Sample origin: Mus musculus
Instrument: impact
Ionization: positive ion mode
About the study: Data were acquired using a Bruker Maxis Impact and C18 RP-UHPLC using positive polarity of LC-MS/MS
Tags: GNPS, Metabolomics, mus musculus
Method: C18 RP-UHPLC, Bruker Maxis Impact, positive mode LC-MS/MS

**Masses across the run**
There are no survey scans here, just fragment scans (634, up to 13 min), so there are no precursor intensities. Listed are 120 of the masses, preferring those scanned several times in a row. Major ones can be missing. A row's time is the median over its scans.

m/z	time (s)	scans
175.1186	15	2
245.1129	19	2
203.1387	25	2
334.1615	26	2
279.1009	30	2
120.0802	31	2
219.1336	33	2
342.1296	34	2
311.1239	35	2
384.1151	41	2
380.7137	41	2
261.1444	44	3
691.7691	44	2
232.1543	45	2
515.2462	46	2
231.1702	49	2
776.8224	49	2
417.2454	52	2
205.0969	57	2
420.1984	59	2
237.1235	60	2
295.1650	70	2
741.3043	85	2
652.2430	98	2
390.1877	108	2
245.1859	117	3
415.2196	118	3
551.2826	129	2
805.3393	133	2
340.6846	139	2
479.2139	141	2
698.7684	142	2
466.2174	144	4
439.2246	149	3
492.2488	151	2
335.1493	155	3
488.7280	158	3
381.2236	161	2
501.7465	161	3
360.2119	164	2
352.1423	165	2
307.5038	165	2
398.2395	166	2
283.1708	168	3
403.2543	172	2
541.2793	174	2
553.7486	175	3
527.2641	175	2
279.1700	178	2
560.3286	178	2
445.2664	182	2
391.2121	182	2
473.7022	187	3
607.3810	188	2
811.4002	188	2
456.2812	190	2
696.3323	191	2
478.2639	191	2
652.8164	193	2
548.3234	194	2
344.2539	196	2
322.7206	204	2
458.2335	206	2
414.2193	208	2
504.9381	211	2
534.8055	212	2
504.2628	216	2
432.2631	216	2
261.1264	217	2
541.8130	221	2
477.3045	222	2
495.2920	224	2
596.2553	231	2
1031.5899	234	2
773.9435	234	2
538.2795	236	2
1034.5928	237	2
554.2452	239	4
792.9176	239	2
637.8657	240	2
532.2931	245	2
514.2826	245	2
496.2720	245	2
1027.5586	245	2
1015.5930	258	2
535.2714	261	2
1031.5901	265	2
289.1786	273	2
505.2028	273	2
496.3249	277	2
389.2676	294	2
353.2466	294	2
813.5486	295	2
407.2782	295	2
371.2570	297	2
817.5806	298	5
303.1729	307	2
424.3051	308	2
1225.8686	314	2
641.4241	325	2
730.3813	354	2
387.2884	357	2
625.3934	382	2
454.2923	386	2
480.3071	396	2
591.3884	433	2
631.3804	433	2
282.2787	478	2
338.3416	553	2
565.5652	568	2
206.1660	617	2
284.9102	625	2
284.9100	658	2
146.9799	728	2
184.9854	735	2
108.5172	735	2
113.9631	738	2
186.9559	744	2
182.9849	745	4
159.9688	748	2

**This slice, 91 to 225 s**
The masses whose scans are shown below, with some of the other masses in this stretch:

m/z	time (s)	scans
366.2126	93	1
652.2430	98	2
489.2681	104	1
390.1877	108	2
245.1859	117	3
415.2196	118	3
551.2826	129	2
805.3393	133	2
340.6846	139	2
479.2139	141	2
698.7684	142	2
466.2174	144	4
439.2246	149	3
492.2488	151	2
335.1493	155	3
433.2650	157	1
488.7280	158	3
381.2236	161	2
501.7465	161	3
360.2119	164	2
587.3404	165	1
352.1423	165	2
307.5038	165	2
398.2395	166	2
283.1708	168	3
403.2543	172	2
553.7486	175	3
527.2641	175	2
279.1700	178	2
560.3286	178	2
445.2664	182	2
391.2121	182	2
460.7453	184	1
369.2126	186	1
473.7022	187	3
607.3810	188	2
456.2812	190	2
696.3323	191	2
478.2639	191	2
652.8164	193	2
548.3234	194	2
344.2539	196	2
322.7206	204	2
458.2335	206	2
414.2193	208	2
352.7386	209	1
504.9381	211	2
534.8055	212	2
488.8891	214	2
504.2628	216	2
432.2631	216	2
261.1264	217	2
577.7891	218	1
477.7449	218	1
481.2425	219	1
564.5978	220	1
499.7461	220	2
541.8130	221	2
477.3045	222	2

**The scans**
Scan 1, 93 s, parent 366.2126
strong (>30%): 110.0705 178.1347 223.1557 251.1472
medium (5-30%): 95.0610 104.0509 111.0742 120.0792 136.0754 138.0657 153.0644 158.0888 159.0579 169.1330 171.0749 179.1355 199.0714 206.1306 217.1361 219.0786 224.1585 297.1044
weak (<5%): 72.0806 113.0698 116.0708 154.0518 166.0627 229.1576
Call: [M+H]+ of C17H27N5O4; a weak lead is CC(C)CC(NC(=O)C(N)Cc1cnc[nH]1)C(=O)N1CCCC1C(=O)O or something close to it. (p = 0.52). Class: Carboxylic acids and derivatives.
Annotated peaks:
  72.0806 = C4H10N+
  110.0705 = C5H8N3+
  113.0698 = C5H9N2O+
  116.0708 = C5H10NO2+
  136.0754 = C8H10NO+
  138.0657 = C6H8N3O+
  153.0644 = C7H9N2O2+
  169.1330 = C9H17N2O+ (loss of C8H11N3O3)
  171.0749 = C7H11N2O3+ (loss of C10H17N3O)
  178.1347 = C12H18O+•
  219.0786 = C14H9N3+•
  223.1557 = C13H21NO2+•
Candidates for C17H27N5O4 [M+H]+, with the chance of each:
  CC(C)CC(NC(=O)C(N)Cc1cnc[nH]1)C(=O)N1CCCC1C(=O)O: 25%
  CCC(C)C(NC(=O)C(N)Cc1cnc[nH]1)C(=O)N1CCCC1C(=O)O: 16%
  none of these: 59%

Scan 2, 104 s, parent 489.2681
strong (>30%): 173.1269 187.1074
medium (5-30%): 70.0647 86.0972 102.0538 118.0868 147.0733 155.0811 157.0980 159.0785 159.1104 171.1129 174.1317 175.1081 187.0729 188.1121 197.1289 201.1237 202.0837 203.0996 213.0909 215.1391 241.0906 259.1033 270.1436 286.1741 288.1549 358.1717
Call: By mass alone: 155.0811 C7H11N2O2+, 102.0538 C4H8NO2+, 70.0647 C4H8N+. Formula: undetermined. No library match.

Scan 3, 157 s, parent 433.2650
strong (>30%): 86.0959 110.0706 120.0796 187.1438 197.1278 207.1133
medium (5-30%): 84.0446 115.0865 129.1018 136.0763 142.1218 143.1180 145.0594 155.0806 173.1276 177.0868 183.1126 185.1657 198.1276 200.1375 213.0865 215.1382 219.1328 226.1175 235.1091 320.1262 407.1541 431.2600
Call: Ion C19H37N4O7+, likely [M+H]+ of C19H36N4O7; structure open. (p = 0.88).
Annotated peaks:
  84.0446 = C4H6NO+
  86.0959 = C5H12N+
  110.0706 = C5H8N3+
  115.0865 = C5H11N2O+
  129.1018 = C6H13N2O+
  142.1218 = C8H16NO+
  143.1180 = C7H15N2O+
  145.0594 = C5H9N2O3+
  155.0806 = C7H11N2O2+
  173.1276 = C8H17N2O2+
  177.0868 = C6H13N2O4+
  183.1126 = C9H15N2O2+
  187.1438 = C9H19N2O2+
  197.1278 = C10H17N2O2+
  198.1276 = C14H16N+
  200.1375 = C9H18N3O2+
  213.0865 = C9H13N2O4+
  215.1382 = C10H19N2O3+
  219.1328 = C9H19N2O4+
  226.1175 = C10H16N3O3+
  235.1091 = C15H13N3+•

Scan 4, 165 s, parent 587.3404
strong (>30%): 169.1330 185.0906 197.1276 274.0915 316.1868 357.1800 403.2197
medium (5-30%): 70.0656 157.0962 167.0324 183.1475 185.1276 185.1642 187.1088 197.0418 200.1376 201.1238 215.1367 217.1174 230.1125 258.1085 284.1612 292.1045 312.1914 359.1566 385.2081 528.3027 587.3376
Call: Ion C26H47N6O9+, likely [M+H]+ of C26H46N6O9; structure open. This scan alone may not settle the call. (p = 0.83).
Annotated peaks:
  70.0656 = C4H8N+
  157.0962 = C7H13N2O2+
  167.0324 = C8H7O4+
  169.1330 = C9H17N2O+
  183.1475 = C10H19N2O+
  185.0906 = C8H13N2O3+
  185.1276 = C9H17N2O2+
  185.1642 = C10H21N2O+
  187.1088 = C11H13N3+•
  197.0418 = C7H7N3O4+•
  197.1276 = C10H17N2O2+
  200.1376 = C9H18N3O2+
  217.1174 = C9H17N2O4+
  230.1125 = C9H16N3O4+
  258.1085 = C12H18O6+•
  359.1566 = C16H25NO8+•
  385.2081 = C19H31NO7+•
  403.2197 = C19H33NO8+•
  587.3376 = precursor

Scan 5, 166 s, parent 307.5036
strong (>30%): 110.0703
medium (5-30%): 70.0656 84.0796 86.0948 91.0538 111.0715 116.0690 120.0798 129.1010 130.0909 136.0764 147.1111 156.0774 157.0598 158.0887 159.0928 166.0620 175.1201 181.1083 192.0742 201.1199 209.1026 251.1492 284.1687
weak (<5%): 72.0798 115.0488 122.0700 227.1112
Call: By mass alone: 91.0538 C7H7+. Formula: undetermined. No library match.

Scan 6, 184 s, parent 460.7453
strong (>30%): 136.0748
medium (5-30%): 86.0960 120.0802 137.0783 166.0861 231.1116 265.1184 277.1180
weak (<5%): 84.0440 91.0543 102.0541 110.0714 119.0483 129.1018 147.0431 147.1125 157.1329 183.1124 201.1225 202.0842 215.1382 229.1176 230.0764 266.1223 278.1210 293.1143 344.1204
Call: By mass alone: 166.0861 C9H12NO2+, 136.0748 C8H10NO+, 86.0960 C5H12N+. Formula: undetermined. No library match.

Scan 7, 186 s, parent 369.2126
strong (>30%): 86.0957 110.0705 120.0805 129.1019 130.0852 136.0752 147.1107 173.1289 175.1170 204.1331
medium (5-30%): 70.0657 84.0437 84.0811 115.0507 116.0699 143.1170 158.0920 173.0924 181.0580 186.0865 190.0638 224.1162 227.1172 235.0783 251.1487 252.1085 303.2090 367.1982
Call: Tentative composition C17H29N4O5+. (p = 0.69).
Annotated peaks:
  70.0657 = C4H8N+
  84.0437 = C4H6NO+
  84.0811 = C5H10N+
  86.0957 = C5H12N+
  110.0705 = C5H8N3+
  116.0699 = C5H10NO2+
  129.1019 = C6H13N2O+
  130.0852 = C6H12NO2+
  136.0752 = C8H10NO+
  143.1170 = C7H15N2O+
  158.0920 = C6H12N3O2+
  186.0865 = C7H12N3O3+ (loss of C10H17NO2)
  190.0638 = C14H8N+
  204.1331 = C8H18N3O3+ (loss of C9H11NO2)
  224.1162 = C14H14N3+
  227.1172 = C14H15N2O+
  251.1487 = C12H19N4O2+ (loss of C5H10O3)

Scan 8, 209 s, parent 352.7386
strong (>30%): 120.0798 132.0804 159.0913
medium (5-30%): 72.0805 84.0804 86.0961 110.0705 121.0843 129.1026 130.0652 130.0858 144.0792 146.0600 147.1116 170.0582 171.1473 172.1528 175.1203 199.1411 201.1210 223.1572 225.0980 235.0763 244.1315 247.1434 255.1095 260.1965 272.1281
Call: By mass alone: 147.1116 C6H15N2O2+, 132.0804 C9H10N+, 130.0858 C6H12NO2+, 130.0652 C9H8N+, 110.0705 C5H8N3+, 86.0961 C5H12N+, 84.0804 C5H10N+, 72.0805 C4H10N+. Formula: undetermined. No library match.

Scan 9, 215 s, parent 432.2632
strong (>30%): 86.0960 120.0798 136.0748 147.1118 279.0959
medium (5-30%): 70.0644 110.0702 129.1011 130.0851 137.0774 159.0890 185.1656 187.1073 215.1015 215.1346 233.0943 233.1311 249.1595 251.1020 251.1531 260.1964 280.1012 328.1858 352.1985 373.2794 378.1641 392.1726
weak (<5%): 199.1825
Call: By mass alone: 147.1118 C6H15N2O2+, 110.0702 C5H8N3+, 86.0960 C5H12N+, 70.0644 C4H8N+. Formula: undetermined. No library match.

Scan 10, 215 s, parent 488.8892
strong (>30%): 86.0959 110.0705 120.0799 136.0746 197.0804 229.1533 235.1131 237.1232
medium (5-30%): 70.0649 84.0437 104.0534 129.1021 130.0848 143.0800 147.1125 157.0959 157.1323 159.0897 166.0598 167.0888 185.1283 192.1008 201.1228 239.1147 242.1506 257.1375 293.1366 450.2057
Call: By mass alone: 147.1125 C6H15N2O2+, 129.1021 C6H13N2O+, 110.0705 C5H8N3+, 86.0959 C5H12N+, 84.0437 C4H6NO+, 70.0649 C4H8N+. Formula: undetermined. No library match.

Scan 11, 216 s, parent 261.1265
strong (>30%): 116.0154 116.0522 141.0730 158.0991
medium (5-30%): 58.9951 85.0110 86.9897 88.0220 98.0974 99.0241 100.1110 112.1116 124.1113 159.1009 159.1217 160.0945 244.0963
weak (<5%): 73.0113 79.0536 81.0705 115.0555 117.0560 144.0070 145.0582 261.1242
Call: [M+H]+ of C11H20N2O3S; probably 2-[(2-pentyl-1,3-thiazolidine-4-carbonyl)amino]acetic acid, CCCCCC1NC(C(=O)NCC(=O)O)CS1 or a near isomer. (p = 0.76). Class: Carboxylic acids and derivatives.
Annotated peaks:
  58.9951 = C2H3S+
  79.0536 = C6H7+ (loss of C5H14N2O3S)
  81.0705 = C6H9+ (loss of C5H12N2O3S)
  85.0110 = C4H5S+ (loss of C7H16N2O3)
  86.9897 = C3H3OS+ (loss of C8H18N2O2)
  88.0220 = C3H6NS+ (loss of C8H15NO3)
  100.1110 = C6H14N+ (loss of C5H7NO3S)
  112.1116 = C7H14N+ (loss of C4H7NO3S)
  116.0154 = C4H6NOS+ (loss of C7H15NO2)
  116.0522 = C5H10NS+ (loss of C6H11NO3)
  124.1113 = C8H14N+ (loss of C3H7NO3S)
  141.0730 = C8H13S+ (loss of C3H8N2O3)
  158.0991 = C8H16NS+ (loss of C3H5NO3)
  261.1242 = precursor

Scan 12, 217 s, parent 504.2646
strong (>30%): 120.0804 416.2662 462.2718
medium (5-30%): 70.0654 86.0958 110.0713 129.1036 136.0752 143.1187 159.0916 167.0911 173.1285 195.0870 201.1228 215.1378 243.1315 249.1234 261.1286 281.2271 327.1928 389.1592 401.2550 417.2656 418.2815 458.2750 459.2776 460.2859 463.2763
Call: By mass alone: 136.0752 C8H10NO+, 86.0958 C5H12N+, 70.0654 C4H8N+. Formula: undetermined. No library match.

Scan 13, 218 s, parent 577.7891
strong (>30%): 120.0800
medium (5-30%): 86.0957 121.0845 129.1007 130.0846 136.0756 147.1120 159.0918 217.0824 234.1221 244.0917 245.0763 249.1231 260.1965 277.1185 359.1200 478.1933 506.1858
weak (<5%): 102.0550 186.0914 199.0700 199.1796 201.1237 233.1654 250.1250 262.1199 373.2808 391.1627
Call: By mass alone: 147.1120 C6H15N2O2+, 136.0756 C8H10NO+, 86.0957 C5H12N+. Formula: undetermined. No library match.

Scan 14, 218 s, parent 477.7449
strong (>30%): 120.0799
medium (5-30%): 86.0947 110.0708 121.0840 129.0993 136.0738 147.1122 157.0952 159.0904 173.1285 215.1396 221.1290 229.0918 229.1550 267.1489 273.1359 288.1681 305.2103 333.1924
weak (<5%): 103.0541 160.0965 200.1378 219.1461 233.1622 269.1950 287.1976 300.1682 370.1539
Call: By mass alone: 159.0904 C10H11N2+, 147.1122 C6H15N2O2+, 110.0708 C5H8N3+. Formula: undetermined. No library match.

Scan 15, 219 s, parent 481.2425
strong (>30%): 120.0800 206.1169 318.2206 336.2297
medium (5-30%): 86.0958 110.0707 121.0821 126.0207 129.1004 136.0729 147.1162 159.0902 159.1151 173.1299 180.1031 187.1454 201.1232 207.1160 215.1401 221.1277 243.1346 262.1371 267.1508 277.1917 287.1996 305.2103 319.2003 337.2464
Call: Mass differences fit C6H8O6 to 305.2103. By mass alone: 159.0902 C10H11N2+, 147.1162 C11H15+, 110.0707 C5H8N3+, 86.0958 C5H12N+. Formula: undetermined. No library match.

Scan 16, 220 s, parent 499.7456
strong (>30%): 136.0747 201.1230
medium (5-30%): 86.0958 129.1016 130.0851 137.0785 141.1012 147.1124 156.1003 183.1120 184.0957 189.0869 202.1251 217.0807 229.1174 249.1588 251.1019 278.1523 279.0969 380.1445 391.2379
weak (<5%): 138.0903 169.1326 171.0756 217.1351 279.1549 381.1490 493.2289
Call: By mass alone: 147.1124 C6H15N2O2+, 129.1016 C6H13N2O+, 86.0958 C5H12N+. Formula: undetermined. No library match.

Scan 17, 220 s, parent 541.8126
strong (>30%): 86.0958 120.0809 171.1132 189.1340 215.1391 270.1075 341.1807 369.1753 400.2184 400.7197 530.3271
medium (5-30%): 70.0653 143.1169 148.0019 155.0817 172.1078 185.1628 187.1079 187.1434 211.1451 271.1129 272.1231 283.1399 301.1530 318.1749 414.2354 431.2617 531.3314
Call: By mass alone: 86.0958 C5H12N+, 70.0653 C4H8N+. Formula: undetermined. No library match.

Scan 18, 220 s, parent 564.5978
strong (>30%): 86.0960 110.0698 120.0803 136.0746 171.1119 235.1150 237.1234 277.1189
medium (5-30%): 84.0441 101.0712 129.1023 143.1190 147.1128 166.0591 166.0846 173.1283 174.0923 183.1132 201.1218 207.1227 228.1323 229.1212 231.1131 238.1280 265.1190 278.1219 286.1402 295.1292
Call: By mass alone: 171.1119 C8H15N2O2+, 129.1023 C6H13N2O+, 86.0960 C5H12N+, 84.0441 C4H6NO+. Formula: undetermined. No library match.

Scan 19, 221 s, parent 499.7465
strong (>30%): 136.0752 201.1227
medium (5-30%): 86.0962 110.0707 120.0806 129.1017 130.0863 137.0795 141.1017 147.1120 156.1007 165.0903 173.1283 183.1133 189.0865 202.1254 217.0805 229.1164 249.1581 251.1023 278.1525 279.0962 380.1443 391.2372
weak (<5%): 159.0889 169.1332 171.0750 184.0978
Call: By mass alone: 147.1120 C6H15N2O2+, 141.1017 C7H13N2O+, 136.0752 C8H10NO+, 130.0863 C6H12NO2+, 129.1017 C6H13N2O+, 110.0707 C5H8N3+, 86.0962 C5H12N+. Formula: undetermined. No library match.

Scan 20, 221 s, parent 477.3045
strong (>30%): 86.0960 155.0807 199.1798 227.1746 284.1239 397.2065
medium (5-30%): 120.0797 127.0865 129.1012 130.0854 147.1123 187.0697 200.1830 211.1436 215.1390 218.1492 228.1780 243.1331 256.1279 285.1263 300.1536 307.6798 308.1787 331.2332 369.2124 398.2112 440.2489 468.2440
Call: Ion C25H41N4O5+, likely [M+H]+ of C25H40N4O5; structure open. (p = 0.77). Class: Polypeptides. This scan alone may not settle the call.
Annotated peaks:
  86.0960 = C5H12N+
  127.0865 = C6H11N2O+
  129.1012 = C6H13N2O+
  130.0854 = C6H12NO2+
  147.1123 = C6H15N2O2+
  155.0807 = C7H11N2O2+
  187.0697 = C7H11N2O4+
  199.1798 = C11H23N2O+
  211.1436 = C11H19N2O2+
  218.1492 = C9H20N3O3+
  227.1746 = C12H23N2O2+
  243.1331 = C11H19N2O4+
  256.1279 = C11H18N3O4+
  284.1239 = C12H18N3O5+ (loss of C13H23N)
  300.1536 = C13H22N3O5+ (loss of C12H19N)
  331.2332 = C15H31N4O4+ (loss of C10H10O)
  369.2124 = C17H29N4O5+ (loss of C8H12)
Candidates for C25H40N4O5 [M+H]+, with the chance of each:
  CC(C)CC(N)C(=O)NC(C(=O)NC(C(=O)NC(Cc1ccccc1)C(=O)O)C(C)C)C(C)C (in silico): 7%
  CCC(C)C(N)C(=O)NC(C(=O)NC(C(=O)NC(Cc1ccccc1)C(=O)O)C(C)C)C(C)C (in silico): 3%
  none of these: 90%

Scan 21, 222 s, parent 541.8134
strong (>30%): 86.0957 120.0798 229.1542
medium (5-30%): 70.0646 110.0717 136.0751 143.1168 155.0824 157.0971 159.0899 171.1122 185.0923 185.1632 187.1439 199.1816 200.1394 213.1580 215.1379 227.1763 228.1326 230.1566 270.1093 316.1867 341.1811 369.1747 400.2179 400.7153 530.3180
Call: By mass alone: 171.1122 C8H15N2O2+, 136.0751 C8H10NO+, 86.0957 C5H12N+, 70.0646 C4H8N+. Formula: undetermined. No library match.

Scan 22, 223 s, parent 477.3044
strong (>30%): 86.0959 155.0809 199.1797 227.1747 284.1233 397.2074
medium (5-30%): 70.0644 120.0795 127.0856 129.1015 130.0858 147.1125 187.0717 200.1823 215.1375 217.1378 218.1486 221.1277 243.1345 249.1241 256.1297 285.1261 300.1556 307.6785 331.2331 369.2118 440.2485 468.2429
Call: Ion C23H42N4NaO5+, likely [M+Na]+ of C23H42N4O5; structure open. (p = 0.82). Class: Polypeptides. Another ion of the same compound would help confirm this.
Annotated peaks:
  70.0644 = C4H8N+
  86.0959 = C5H12N+
  127.0856 = C6H11N2O+
  129.1015 = C6H13N2O+
  130.0858 = C6H12NO2+
  147.1125 = C6H15N2O2+
  155.0809 = C7H11N2O2+
  187.0717 = C10H12NaO2+
  199.1797 = C11H23N2O+
  215.1375 = C10H19N2O3+
  218.1486 = C9H20N3O3+
  221.1277 = C12H17N2O2+
  227.1747 = C12H23N2O2+
  243.1345 = C14H20NaO2+
  256.1297 = C14H19NNaO2+
  284.1233 = C12H18N3O5+ (loss of C11H24NNa)
  300.1556 = C16H23NNaO3+ (loss of C7H19N3O2)

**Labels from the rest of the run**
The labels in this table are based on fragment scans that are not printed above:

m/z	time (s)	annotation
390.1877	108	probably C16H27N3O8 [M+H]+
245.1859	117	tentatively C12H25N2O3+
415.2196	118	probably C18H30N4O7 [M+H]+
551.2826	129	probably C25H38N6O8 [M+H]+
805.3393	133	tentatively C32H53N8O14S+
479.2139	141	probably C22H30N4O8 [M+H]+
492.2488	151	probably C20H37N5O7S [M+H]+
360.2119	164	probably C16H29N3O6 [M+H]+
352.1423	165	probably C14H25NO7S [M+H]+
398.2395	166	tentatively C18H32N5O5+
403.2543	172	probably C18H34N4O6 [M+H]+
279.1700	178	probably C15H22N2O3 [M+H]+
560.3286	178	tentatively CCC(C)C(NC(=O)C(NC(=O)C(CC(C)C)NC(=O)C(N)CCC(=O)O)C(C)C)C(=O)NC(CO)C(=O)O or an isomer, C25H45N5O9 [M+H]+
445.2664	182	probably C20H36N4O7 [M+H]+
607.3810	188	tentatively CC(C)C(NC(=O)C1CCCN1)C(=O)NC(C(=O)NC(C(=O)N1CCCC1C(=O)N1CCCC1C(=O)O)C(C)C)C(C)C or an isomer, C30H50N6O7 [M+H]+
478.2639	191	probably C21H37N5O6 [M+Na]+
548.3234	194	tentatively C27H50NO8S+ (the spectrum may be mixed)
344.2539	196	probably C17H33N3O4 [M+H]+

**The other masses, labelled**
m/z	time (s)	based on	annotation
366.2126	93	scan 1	tentatively CC(C)CC(NC(=O)C(N)Cc1cnc[nH]1)C(=O)N1CCCC1C(=O)O or an isomer, C17H27N5O4 [M+H]+
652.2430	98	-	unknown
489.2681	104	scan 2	unknown
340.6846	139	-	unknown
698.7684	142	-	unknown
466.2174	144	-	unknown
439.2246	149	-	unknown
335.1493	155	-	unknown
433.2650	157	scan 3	probably C19H36N4O7 [M+H]+
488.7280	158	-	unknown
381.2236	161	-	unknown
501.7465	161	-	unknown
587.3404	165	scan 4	probably C26H46N6O9 [M+H]+
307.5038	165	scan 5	unknown
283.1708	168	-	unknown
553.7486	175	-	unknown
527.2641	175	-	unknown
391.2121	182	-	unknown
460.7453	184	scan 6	unknown
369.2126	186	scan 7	tentatively C17H29N4O5+
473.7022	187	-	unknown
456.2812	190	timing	probably [M+H]+ of the molecule that gives 478.2639 (C21H37N5O6)
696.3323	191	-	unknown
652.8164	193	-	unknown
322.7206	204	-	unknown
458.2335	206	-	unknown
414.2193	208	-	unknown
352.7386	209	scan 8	unknown
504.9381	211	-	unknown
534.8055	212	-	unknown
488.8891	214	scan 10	unknown
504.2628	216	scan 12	unknown
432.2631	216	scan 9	unknown
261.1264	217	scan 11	likely 2-[(2-pentyl-1,3-thiazolidine-4-carbonyl)amino]acetic acid or an isomer, C11H20N2O3S [M+H]+
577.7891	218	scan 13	unknown
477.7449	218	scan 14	unknown
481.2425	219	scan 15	unknown
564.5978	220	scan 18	unknown
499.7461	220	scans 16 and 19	unknown
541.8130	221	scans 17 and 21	unknown
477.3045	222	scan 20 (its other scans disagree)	probably C25H40N4O5 [M+H]+

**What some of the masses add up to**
- At 191 s, 2 masses probably come from one molecule, C21H37N5O6: 478.2639 [M+Na]+ and 456.2812 [M+H]+.